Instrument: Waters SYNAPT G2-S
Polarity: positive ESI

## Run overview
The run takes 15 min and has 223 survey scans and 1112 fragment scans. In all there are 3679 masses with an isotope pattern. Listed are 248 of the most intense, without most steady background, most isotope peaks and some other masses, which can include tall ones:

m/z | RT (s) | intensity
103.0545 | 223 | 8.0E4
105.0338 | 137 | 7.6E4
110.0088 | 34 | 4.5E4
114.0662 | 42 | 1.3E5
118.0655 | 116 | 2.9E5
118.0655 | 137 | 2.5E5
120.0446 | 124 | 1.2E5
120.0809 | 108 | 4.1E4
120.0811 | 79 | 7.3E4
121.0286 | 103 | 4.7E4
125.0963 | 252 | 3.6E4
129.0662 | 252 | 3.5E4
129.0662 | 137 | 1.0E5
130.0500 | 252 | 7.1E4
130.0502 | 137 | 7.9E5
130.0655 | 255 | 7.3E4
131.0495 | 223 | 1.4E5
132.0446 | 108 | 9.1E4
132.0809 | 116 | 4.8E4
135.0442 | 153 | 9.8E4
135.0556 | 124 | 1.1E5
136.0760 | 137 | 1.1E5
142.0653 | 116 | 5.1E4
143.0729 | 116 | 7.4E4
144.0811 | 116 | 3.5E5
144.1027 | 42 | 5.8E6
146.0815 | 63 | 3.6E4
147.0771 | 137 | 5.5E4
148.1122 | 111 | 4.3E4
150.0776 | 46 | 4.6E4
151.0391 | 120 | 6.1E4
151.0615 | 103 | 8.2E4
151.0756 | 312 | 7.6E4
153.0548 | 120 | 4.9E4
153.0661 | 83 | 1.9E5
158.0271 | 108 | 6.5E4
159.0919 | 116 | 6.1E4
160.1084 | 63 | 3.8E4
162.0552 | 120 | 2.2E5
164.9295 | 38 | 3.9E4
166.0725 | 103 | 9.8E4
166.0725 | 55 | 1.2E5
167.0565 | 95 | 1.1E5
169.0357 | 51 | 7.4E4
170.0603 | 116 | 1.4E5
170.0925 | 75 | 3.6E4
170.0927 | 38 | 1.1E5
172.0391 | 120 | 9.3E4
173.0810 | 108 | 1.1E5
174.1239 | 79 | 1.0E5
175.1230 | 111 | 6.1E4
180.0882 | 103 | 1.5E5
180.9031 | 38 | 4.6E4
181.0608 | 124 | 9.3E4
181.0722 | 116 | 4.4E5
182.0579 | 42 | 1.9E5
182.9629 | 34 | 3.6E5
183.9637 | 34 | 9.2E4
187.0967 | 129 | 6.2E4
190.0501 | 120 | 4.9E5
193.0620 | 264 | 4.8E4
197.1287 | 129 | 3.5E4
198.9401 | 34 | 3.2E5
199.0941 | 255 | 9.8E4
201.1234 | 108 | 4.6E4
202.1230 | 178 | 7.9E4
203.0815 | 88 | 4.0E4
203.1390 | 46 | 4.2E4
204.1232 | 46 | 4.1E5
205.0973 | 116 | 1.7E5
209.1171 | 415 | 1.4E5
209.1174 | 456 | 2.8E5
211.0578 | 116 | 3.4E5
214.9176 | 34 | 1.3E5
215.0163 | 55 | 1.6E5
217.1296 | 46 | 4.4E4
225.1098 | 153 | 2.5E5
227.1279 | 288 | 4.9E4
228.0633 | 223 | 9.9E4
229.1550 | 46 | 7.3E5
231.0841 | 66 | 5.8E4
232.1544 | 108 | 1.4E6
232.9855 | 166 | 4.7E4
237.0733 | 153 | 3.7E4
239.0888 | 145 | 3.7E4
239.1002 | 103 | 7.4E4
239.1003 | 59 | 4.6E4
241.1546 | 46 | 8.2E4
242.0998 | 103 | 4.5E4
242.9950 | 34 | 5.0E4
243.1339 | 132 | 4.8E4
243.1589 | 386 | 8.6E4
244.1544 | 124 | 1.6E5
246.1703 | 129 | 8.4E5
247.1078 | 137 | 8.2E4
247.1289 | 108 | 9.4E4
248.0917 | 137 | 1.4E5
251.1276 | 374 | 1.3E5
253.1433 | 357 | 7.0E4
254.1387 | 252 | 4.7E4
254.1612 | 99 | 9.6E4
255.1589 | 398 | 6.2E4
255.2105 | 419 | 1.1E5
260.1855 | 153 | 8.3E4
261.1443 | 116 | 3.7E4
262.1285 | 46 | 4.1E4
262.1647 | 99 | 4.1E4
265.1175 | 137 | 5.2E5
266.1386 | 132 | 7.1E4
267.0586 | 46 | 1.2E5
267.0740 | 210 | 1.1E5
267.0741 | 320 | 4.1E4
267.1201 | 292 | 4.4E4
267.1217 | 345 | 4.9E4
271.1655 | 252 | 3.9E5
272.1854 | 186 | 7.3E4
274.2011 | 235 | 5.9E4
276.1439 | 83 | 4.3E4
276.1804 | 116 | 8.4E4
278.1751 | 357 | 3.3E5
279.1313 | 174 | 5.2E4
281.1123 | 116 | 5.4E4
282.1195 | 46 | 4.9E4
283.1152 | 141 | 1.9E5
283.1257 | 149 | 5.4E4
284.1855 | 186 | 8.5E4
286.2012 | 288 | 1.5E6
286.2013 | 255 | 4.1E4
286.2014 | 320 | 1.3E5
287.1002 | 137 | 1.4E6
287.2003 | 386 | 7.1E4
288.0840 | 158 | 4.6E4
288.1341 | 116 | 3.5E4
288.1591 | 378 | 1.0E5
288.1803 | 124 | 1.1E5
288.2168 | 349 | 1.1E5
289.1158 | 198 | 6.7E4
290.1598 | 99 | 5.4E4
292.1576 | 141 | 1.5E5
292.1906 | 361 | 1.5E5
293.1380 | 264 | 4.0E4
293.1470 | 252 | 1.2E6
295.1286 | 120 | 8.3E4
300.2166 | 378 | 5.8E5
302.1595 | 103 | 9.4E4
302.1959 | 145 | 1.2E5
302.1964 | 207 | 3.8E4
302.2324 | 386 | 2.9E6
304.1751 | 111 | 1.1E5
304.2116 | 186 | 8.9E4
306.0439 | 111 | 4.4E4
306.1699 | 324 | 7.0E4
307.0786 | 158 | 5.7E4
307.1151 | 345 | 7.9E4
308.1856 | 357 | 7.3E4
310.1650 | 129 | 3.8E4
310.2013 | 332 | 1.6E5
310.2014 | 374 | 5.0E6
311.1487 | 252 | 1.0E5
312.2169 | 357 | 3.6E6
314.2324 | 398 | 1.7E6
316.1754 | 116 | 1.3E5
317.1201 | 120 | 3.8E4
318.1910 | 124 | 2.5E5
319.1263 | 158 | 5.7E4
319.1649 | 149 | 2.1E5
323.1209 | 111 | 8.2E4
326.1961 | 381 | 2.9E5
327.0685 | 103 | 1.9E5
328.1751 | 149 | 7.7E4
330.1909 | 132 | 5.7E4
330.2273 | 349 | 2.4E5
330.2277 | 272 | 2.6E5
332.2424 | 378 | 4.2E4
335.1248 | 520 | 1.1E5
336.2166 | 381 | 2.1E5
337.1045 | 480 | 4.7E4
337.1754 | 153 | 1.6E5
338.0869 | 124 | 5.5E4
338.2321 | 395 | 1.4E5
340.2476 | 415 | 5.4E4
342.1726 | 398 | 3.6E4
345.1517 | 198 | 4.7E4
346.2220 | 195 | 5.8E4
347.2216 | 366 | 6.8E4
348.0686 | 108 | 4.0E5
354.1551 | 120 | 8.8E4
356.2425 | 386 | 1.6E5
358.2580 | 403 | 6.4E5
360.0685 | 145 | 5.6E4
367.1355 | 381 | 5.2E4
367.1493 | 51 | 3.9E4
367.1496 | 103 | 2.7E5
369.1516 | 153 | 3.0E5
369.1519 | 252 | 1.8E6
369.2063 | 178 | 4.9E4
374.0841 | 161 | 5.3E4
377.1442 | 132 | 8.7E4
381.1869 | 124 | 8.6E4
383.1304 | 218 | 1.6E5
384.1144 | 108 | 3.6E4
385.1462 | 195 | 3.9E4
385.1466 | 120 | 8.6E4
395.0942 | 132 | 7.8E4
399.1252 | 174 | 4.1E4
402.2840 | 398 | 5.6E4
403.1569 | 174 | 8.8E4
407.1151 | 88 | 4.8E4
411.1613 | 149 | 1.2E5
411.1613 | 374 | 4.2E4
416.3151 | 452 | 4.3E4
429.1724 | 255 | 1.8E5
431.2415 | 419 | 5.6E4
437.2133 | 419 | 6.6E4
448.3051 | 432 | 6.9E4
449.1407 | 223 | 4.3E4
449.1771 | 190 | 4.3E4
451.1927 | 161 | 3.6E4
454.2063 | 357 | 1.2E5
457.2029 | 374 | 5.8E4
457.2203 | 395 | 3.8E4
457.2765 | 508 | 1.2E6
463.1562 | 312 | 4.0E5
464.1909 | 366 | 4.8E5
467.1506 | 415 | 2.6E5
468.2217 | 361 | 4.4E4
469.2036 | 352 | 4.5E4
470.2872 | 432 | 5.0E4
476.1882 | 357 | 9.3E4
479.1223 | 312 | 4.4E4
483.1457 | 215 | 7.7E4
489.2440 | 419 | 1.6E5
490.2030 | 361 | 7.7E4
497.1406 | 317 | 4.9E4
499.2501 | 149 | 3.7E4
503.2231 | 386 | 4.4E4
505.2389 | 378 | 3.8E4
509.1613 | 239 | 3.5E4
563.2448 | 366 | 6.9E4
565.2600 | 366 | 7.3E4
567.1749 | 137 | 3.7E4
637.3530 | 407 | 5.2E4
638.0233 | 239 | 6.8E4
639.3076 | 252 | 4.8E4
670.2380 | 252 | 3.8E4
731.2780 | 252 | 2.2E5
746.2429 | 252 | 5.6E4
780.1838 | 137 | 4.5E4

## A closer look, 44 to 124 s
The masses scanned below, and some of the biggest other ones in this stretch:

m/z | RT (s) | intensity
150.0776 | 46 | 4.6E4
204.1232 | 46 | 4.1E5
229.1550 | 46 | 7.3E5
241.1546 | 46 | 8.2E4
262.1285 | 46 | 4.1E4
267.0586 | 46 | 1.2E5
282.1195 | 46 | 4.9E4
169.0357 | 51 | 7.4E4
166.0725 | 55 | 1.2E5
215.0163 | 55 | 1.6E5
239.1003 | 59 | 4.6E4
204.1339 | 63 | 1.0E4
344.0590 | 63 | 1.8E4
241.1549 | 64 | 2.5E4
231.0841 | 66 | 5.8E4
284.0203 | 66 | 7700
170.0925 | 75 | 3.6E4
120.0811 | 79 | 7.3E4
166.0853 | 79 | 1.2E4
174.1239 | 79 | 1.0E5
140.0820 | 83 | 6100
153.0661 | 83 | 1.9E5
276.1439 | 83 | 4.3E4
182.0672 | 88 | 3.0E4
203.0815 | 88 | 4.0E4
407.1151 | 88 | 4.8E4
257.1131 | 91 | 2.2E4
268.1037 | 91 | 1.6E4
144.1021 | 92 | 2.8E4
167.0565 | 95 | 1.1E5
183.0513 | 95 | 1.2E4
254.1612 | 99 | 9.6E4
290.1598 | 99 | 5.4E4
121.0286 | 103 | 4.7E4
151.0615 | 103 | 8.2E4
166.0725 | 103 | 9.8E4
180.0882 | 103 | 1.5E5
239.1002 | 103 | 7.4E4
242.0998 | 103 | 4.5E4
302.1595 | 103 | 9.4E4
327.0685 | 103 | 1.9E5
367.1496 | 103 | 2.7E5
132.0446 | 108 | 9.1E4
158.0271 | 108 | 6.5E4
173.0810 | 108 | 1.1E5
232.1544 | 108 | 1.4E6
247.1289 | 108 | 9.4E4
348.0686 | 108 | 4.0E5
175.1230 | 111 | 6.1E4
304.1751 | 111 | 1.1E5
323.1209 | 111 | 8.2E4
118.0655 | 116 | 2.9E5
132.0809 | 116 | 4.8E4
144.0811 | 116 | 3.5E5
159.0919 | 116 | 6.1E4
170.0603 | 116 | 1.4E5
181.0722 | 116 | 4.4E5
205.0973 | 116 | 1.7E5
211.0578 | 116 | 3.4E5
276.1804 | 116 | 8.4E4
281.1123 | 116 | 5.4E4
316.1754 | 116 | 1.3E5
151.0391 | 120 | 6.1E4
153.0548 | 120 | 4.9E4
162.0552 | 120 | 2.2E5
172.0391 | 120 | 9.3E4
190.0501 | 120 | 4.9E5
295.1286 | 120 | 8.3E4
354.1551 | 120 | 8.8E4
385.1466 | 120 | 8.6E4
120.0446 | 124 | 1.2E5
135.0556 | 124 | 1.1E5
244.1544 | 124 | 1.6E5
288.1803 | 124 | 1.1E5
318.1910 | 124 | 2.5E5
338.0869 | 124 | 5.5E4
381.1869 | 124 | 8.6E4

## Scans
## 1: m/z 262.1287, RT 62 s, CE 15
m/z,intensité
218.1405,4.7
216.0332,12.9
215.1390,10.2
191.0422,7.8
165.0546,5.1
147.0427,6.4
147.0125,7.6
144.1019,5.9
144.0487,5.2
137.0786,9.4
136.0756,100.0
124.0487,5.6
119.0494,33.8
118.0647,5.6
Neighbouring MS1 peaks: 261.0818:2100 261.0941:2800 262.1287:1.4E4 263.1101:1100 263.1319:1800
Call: Formula candidates: C11H20NO6+, score 0.39.

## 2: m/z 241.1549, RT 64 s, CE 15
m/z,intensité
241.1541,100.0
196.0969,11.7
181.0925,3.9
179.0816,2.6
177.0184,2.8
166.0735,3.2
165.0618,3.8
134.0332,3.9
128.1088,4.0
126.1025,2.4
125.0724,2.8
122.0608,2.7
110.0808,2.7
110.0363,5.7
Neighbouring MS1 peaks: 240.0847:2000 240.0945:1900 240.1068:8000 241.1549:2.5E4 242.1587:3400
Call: Best ion formula, uncertain: C12H21N2O3+. This scan alone may not settle the call.

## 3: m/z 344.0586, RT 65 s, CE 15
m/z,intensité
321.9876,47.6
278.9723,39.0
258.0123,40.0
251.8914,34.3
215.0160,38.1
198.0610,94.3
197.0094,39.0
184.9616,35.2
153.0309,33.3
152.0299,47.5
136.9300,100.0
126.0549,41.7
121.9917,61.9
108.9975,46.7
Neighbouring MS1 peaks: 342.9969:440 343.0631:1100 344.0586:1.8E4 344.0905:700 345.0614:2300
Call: Best ion formula, uncertain: C11H15NNaO10+. This spectrum alone may not be enough to confirm it. Much of the strong signal is not assigned to this ion.

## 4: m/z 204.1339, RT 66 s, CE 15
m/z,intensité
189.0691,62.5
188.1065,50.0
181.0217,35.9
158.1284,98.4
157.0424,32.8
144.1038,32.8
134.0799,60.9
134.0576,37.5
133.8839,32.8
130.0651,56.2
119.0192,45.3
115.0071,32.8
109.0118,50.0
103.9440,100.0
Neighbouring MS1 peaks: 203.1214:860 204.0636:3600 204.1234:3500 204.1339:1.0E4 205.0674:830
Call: Losses from the precursor: CH2O2 to 158.1284. Low-mass fragments fit 134.0799 C5H12NO3+.

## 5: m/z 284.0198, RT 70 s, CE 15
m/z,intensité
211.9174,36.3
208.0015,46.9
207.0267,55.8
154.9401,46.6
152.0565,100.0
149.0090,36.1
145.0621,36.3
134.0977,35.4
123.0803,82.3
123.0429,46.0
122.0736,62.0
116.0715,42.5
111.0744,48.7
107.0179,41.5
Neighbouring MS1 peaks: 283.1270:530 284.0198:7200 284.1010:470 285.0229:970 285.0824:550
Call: Best ion formula, uncertain: C9H11NNaO6S+. This ion alone may not settle the call.
Fragment ions:
116.0715 C5H10NO2+
123.0803 C8H11O+
145.0621 C8H10NaO+
149.0090 C4H5O6+
154.9401 C3NaO4S+
207.0267 C8H8NaO5+ (CH3NOS lost)

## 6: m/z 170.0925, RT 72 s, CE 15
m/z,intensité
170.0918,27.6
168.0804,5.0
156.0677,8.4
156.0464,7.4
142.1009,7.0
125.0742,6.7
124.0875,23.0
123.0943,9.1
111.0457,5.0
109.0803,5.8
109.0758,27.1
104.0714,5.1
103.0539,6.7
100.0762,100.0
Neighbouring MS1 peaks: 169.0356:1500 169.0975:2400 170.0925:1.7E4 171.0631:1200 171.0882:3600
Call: C7H12N3O2+; most likely C7H11N3O2 as [M+H]+. No structure assigned. This scan alone may not settle the call.
Ranked candidates for C7H11N3O2 [M+H]+:
c1nc(CN2CCOCC2)no1 (in silico) (7%)
1-(1,2,4-oxadiazol-3-ylmethyl)pyrrolidin-3-ol, OC1CCN(Cc2ncon2)C1 (4%)
none of these (89%)
Fragment ions:
100.0762 C5H10NO+ (C2H2N2O lost)
104.0714 C4H10NO2+ (C3H2N2 lost)
109.0758 C6H9N2+ (CH3NO2 lost)
124.0875 C6H10N3+ (CH2O2 lost)
170.0918 C7H12N3O2+ precursor

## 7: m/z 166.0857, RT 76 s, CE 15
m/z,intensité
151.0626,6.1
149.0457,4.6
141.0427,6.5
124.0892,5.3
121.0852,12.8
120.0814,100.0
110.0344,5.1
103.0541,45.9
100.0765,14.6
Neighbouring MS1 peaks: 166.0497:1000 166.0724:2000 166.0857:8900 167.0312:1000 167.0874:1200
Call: C9H12NO2+; most likely C9H11NO2 as [M+H]+. No structure assigned.
Ranked candidates for C9H11NO2 [M+H]+:
Phenylalanine, NC(Cc1ccccc1)C(=O)O (10%)
Atrolactamide, CC(O)(C(N)=O)c1ccccc1 (6%)
none of these (84%)
Fragment ions:
100.0765 C5H10NO+ (C4H2O lost)
103.0541 C8H7+ (CH5NO2 lost)
120.0814 C8H10N+ (CH2O2 lost)

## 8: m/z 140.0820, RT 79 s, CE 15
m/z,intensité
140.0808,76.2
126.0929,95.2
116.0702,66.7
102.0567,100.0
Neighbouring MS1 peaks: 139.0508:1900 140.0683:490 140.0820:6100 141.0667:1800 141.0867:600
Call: Best ion formula, uncertain: C6H10N3O+. Much of the strong signal is not assigned to this ion.

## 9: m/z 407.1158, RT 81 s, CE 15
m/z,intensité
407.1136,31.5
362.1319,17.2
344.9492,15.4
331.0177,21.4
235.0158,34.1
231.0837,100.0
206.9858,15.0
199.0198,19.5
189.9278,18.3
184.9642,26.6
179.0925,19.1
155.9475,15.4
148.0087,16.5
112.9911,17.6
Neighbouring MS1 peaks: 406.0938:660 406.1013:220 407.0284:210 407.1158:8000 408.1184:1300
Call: Best ion formula, uncertain: C14H24NaO12+. This scan alone may not settle the call. Much of the strong signal is not assigned to this ion.

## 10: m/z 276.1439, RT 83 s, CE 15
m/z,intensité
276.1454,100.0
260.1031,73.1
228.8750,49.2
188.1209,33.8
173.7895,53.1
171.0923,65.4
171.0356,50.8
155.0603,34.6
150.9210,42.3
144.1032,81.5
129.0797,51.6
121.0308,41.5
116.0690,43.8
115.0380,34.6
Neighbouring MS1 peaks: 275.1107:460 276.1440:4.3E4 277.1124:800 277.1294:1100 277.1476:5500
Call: Losses from the precursor: C5H8O4 to 144.1032. Low-mass fragments fit 144.1032 C7H14NO2+.

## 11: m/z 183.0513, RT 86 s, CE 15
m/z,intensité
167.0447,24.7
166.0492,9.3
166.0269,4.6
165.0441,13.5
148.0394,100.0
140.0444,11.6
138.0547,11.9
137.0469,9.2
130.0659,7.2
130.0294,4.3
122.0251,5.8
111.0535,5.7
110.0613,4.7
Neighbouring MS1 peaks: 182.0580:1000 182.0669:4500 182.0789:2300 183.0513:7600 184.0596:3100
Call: Best ion formula, uncertain: C6H7N4O3+. This scan alone may not settle the call.
Ranked candidates for C6H6N4O3 [M+H]+:
7-Methyluric acid, Cn1c(=O)[nH]c2[nH]c(=O)[nH]c(=O)c21 (26%)
O=CNN=Cc1c[nH]c(=O)[nH]c1=O (6%)
9-Methyluric acid, Cn1c(=O)[nH]c2c(=O)[nH]c(=O)[nH]c21 (3%)
none of these (65%)
Fragment ions:
137.0469 C5H5N4O+ (CH2O2 lost)
140.0444 C5H6N3O2+ (HNCO lost)

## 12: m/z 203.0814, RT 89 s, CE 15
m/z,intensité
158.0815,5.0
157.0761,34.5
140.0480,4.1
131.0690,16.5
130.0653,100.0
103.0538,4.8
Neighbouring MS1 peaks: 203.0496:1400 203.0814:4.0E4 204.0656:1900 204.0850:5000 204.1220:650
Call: C11H11N2O2+; most likely C11H10N2O2 as [M+H]+. No structure assigned.
Ranked candidates for C11H10N2O2 [M+H]+:
Imino-tryptophan, N=C(Cc1c[nH]c2ccccc12)C(=O)O (9%)
2-(1H-1,4-benzodiazepin-3-yl)acetic acid, O=C(O)CC1=CNc2ccccc2C=N1 (3%)
none of these (88%)
Fragment ions:
103.0538 C8H7+
130.0653 C9H8N+ (C2H3NO2 lost)
157.0761 C10H9N2+ (CH2O2 lost)

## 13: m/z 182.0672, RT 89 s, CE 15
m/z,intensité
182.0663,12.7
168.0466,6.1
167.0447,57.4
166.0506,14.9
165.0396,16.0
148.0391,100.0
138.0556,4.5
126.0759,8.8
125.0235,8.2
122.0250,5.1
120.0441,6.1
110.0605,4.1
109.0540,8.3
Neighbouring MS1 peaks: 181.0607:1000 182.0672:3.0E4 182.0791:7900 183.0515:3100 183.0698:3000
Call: C6H8N5O2+; most likely C6H7N5O2 as [M+H]+. No structure assigned.
Fragment ions:
165.0396 C6H5N4O2+ (NH3 lost)
182.0663 C6H8N5O2+ precursor

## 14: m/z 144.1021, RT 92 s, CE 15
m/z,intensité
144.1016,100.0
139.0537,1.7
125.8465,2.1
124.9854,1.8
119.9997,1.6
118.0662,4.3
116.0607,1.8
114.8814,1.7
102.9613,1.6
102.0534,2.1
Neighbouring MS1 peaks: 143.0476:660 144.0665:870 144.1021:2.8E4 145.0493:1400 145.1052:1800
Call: Best ion formula, uncertain: C7H14NO2+.

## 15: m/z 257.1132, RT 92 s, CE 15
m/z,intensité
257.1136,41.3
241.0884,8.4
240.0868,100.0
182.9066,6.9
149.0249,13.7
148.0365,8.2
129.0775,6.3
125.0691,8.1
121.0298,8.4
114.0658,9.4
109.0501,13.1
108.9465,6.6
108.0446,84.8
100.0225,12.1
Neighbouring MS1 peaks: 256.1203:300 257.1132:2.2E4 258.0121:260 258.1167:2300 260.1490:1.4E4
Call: Best ion formula, uncertain: C11H17N2O5+.
Ranked candidates for C11H16N2O5 [M+H]+:
1-(beta-Ribofuranosyl)-1,4-dihydronicotinamide, NC(=O)C1=CN(C2OC(CO)C(O)C2O)C=CC1 (38%)
none of these (62%)
Fragment ions:
108.0446 C6H6NO+
121.0298 C7H5O2+
240.0868 C11H14NO5+ (NH3 lost)
257.1136 C11H17N2O5+ precursor

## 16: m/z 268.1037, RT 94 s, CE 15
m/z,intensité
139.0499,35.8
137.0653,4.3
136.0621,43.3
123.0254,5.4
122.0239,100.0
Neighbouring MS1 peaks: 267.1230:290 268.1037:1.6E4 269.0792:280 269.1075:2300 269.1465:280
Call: [M+H]+ of C10H13N5O4; a weak lead is Adenosine, Nc1ncnc2c1ncn2C1OC(CO)C(O)C1O or something close to it.
Ranked candidates for C10H13N5O4 [M+H]+:
Adenosine, Nc1ncnc2c1ncn2C1OC(CO)C(O)C1O (37%)
Nc1nncc2c1ncn2C1(O)C(O)COC1CO (20%)
4-(6-aminopurin-9-yl)-2-(hydroxymethyl)oxolane-3,4-diol, Nc1ncnc2c1ncn2C1(O)COC(CO)C1O (4%)
none of these (39%)
Fragment ions:
122.0239 C6H4NO2+
136.0621 C5H6N5+
139.0499 C6H7N2O2+

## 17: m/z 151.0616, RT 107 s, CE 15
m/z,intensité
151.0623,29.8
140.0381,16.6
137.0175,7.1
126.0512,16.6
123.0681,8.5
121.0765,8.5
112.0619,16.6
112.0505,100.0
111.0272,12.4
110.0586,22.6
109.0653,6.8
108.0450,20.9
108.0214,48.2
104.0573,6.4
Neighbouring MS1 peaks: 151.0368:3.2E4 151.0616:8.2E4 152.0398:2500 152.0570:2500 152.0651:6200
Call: Best ion formula, uncertain: C6H7N4O+. This scan alone may not settle the call.

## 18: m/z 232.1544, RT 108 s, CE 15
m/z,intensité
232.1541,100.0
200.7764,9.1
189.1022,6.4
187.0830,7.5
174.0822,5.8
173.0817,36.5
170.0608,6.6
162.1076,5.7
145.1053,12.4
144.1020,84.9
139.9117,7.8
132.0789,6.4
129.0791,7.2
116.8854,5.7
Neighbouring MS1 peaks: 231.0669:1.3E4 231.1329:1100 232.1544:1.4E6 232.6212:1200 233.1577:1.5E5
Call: Best ion formula, uncertain: C11H22NO4+.
Fragment ions:
144.1020 C7H14NO2+ (C4H8O2 lost)
173.0817 C8H13O4+ (C3H9N lost)
232.1541 C11H22NO4+ precursor

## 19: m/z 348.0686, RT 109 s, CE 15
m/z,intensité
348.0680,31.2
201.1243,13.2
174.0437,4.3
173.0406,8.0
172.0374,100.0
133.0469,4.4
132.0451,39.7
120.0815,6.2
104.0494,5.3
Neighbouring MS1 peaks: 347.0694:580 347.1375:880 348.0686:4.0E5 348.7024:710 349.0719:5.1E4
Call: C14H15NNaO8+; most likely C14H15NO8 as [M+Na]+. No structure assigned. This scan alone may not settle the call.
Fragment ions:
104.0494 C7H6N+
120.0815 C8H10N+
132.0451 C8H6NO+
172.0374 C8H7NNaO2+
348.0680 C14H15NNaO8+ precursor

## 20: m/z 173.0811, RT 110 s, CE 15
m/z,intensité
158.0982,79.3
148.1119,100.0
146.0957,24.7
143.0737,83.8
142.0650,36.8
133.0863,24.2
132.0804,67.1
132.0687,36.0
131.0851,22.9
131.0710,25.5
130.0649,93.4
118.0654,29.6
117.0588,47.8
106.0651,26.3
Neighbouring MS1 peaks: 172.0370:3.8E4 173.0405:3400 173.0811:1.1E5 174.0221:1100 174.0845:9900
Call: Comes out with scan 18, whose fragments include this mass, so it may be a piece formed before the scan. Without that clue: Low-mass fragments fit 118.0654 C8H8N+, 106.0651 C7H8N+.

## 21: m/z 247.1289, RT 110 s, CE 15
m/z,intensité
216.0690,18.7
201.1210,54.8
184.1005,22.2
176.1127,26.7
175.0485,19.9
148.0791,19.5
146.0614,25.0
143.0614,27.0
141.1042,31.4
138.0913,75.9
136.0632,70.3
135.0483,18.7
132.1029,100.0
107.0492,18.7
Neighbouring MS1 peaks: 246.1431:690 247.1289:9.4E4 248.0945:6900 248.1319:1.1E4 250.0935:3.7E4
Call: Best ion formula, uncertain: C10H19N2O5+. This scan alone may not settle the call.

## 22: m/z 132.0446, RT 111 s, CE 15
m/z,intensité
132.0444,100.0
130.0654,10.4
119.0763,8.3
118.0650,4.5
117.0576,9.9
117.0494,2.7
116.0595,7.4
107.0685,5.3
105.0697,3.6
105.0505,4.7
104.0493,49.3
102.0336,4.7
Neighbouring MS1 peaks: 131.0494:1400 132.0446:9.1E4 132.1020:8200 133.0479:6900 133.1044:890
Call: Elutes with scan 19, whose fragments include this mass, so it may be a piece formed before the scan. From this scan alone: Ion formula C8H6NO+; adduct and structure open. May be an in-source fragment.
Fragment ions:
102.0336 C7H4N+ (CH2O lost)
104.0493 C7H6N+ (CO lost)
132.0444 C8H6NO+ precursor

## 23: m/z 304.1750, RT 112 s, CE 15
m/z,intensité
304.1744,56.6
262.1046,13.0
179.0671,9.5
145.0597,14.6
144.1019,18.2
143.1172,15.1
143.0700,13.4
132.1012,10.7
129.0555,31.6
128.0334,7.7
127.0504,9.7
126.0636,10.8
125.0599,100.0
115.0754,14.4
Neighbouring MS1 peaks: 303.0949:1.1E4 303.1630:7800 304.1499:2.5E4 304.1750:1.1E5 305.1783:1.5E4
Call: Tentatively the lipid CAR 7:1;O2 (C14H25NO6, [M+H]+). This scan alone may not settle the call.
Fragment ions:
115.0754 C6H11O2+
125.0599 C7H9O2+
128.0334 C5H6NO3+
129.0555 C6H9O3+
132.1012 C6H14NO2+
143.0700 C7H11O3+
144.1019 C7H14NO2+
304.1744 C14H26NO6+ precursor

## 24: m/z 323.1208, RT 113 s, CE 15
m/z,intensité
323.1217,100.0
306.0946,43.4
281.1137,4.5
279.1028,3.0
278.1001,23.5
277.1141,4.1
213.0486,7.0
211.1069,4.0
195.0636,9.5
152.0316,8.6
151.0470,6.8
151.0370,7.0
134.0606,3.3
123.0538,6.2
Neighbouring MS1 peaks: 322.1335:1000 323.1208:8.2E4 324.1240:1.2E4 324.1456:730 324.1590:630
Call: Best ion formula, uncertain: C13H20N2NaO6+. This spectrum alone may not be enough to confirm it.
Fragment ions:
123.0538 C4H8N2NaO+
134.0606 C8H8NO+
151.0370 C6H8NaO3+
151.0470 C5H8N2NaO2+
152.0316 C5H7NNaO3+
195.0636 C8H12NaO4+
213.0486 C6H10N2NaO5+
277.1141 C12H18N2NaO4+ (CH2O2 lost)
278.1001 C12H17NNaO5+ (CH3NO lost)
281.1137 C13H17N2O5+
306.0946 C13H17NNaO6+ (NH3 lost)
323.1217 C13H20N2NaO6+ precursor

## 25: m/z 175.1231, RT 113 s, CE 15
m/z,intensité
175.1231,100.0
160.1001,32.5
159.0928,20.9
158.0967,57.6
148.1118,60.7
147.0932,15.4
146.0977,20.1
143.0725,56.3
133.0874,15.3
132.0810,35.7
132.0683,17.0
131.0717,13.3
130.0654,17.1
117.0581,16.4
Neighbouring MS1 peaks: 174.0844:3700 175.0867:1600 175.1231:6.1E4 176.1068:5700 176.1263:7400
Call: C11H15N2+; most likely C11H14N2 as [M+H]+. No structure assigned.
Fragment ions:
130.0654 C9H8N+ (C2H7N lost)
132.0810 C9H10N+ (C2H5N lost)
146.0977 C10H12N+ (CH3N lost)
147.0932 C9H11N2+ (C2H4 lost)
148.1118 C10H14N+ (HCN lost)
158.0967 C11H12N+ (NH3 lost)
159.0928 C10H11N2+ (CH4 lost)
175.1231 C11H15N2+ precursor

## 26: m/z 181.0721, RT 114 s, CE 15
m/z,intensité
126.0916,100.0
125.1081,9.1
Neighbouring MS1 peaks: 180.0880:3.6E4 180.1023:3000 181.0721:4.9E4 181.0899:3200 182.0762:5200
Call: Ion formula C7H9N4O2+; adduct and structure open. This scan alone may not settle the call. Much of the strong signal is not assigned to this ion.

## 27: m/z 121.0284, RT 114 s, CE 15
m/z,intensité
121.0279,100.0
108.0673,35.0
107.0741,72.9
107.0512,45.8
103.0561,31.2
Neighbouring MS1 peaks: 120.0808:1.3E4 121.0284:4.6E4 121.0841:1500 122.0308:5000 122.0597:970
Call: Best ion formula, uncertain: C7H5O2+. May be an in-source fragment. Much of the strong signal is not assigned to this ion.

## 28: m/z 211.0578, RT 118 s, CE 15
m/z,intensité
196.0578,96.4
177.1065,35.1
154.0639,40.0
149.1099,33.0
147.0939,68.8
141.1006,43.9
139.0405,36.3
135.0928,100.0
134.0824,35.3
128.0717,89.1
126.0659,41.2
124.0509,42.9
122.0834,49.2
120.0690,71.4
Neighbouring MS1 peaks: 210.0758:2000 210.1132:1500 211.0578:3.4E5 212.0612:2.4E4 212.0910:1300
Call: No confident match or formula.

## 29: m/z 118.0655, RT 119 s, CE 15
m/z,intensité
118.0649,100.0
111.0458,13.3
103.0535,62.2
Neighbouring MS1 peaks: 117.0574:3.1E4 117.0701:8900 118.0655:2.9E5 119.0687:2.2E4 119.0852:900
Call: Ion formula C8H8N+; adduct and structure open. May be an in-source fragment.

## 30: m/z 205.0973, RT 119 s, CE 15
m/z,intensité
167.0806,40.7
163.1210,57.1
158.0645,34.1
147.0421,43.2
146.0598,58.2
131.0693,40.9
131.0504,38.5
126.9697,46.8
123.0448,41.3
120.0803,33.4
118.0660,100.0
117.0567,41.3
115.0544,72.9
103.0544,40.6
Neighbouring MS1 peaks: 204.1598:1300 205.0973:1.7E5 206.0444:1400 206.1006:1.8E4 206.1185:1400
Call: Ion formula C11H13N2O2+; adduct and structure open.

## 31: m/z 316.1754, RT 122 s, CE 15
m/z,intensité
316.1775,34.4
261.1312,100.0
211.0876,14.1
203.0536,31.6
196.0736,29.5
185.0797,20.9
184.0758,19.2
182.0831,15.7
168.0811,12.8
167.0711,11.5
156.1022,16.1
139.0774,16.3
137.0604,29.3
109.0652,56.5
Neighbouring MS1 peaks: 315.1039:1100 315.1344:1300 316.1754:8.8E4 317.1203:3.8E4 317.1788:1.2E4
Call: Tentatively the lipid CAR 8:2;O2 (C15H25NO6, [M+H]+). This scan alone may not settle the call.
Fragment ions:
109.0652 C7H9O+
137.0604 C8H9O2+
156.1022 C8H14NO2+
167.0711 C9H11O3+
168.0811 C12H10N+
184.0758 C12H10NO+
185.0797 C9H13O4+
203.0536 C8H11O6+
261.1312 C12H21O6+ (C3H5N lost)
316.1775 C15H26NO6+ precursor

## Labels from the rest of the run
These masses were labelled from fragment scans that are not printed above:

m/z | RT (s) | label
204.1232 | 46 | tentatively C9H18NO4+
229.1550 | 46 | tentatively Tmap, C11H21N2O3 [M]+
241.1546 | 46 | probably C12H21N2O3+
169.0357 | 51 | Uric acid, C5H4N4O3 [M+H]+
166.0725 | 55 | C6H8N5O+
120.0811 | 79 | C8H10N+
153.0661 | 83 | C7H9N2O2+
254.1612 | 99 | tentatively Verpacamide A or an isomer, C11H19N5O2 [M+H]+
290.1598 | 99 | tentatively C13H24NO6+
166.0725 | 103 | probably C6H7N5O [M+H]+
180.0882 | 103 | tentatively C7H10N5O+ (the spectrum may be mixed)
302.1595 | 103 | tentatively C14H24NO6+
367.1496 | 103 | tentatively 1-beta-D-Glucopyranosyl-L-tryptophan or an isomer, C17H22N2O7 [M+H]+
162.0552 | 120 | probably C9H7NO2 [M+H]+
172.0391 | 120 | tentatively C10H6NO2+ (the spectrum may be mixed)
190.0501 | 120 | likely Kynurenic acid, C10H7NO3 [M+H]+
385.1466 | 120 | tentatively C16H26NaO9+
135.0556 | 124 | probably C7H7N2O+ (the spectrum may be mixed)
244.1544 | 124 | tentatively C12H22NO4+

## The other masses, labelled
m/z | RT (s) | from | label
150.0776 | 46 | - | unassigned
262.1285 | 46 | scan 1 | unassigned
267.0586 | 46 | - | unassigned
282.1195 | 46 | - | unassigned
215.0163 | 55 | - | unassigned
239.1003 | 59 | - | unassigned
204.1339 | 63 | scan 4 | unassigned
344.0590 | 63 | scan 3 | tentatively C11H15NNaO10+ (the spectrum may be mixed)
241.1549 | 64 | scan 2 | tentatively C12H21N2O3+
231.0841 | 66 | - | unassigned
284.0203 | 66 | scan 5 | tentatively C9H11NNaO6S+
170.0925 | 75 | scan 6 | probably C7H11N3O2 [M+H]+
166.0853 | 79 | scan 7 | probably C9H11NO2 [M+H]+
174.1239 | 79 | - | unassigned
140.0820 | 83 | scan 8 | tentatively C6H10N3O+ (the spectrum may be mixed)
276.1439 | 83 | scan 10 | unassigned
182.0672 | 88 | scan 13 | probably C6H7N5O2 [M+H]+
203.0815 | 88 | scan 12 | probably C11H10N2O2 [M+H]+
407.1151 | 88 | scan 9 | tentatively C14H24NaO12+ (the spectrum may be mixed)
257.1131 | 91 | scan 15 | tentatively C11H17N2O5+
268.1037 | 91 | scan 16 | tentatively Adenosine or an isomer, C10H13N5O4 [M+H]+
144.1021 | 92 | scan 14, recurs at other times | tentatively C7H14NO2+ (perhaps background, or a peak's tail)
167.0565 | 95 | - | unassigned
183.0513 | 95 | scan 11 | tentatively C6H7N4O3+
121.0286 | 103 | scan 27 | tentatively C7H5O2+ (the spectrum may be mixed)
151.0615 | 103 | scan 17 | tentatively C6H7N4O+
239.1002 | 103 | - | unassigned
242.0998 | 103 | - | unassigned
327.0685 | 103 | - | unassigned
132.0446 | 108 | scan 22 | probably C8H6NO+
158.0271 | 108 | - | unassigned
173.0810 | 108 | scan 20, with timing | probably an in-source fragment of the molecule that gives 232.1544 (tentatively C11H22NO4+)
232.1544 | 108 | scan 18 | tentatively C11H22NO4+
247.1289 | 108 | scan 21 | tentatively C10H19N2O5+
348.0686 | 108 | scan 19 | probably C14H15NO8 [M+Na]+
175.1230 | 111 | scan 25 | probably C11H14N2 [M+H]+
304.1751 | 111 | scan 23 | tentatively CAR 7:1;O2, C14H25NO6 [M+H]+
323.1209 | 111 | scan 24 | tentatively C13H20N2NaO6+
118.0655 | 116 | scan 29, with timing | C8H8N+, probably an in-source fragment of the molecule that gives 205.0973 (C11H13N2O2+)
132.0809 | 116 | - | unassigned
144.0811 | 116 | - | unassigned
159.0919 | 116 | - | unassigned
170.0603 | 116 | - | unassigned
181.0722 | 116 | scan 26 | probably C7H9N4O2+ (the spectrum may be mixed)
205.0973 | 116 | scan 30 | probably C11H13N2O2+
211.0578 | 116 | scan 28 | unassigned
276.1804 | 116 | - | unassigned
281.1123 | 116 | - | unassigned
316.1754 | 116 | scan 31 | tentatively CAR 8:2;O2, C15H25NO6 [M+H]+
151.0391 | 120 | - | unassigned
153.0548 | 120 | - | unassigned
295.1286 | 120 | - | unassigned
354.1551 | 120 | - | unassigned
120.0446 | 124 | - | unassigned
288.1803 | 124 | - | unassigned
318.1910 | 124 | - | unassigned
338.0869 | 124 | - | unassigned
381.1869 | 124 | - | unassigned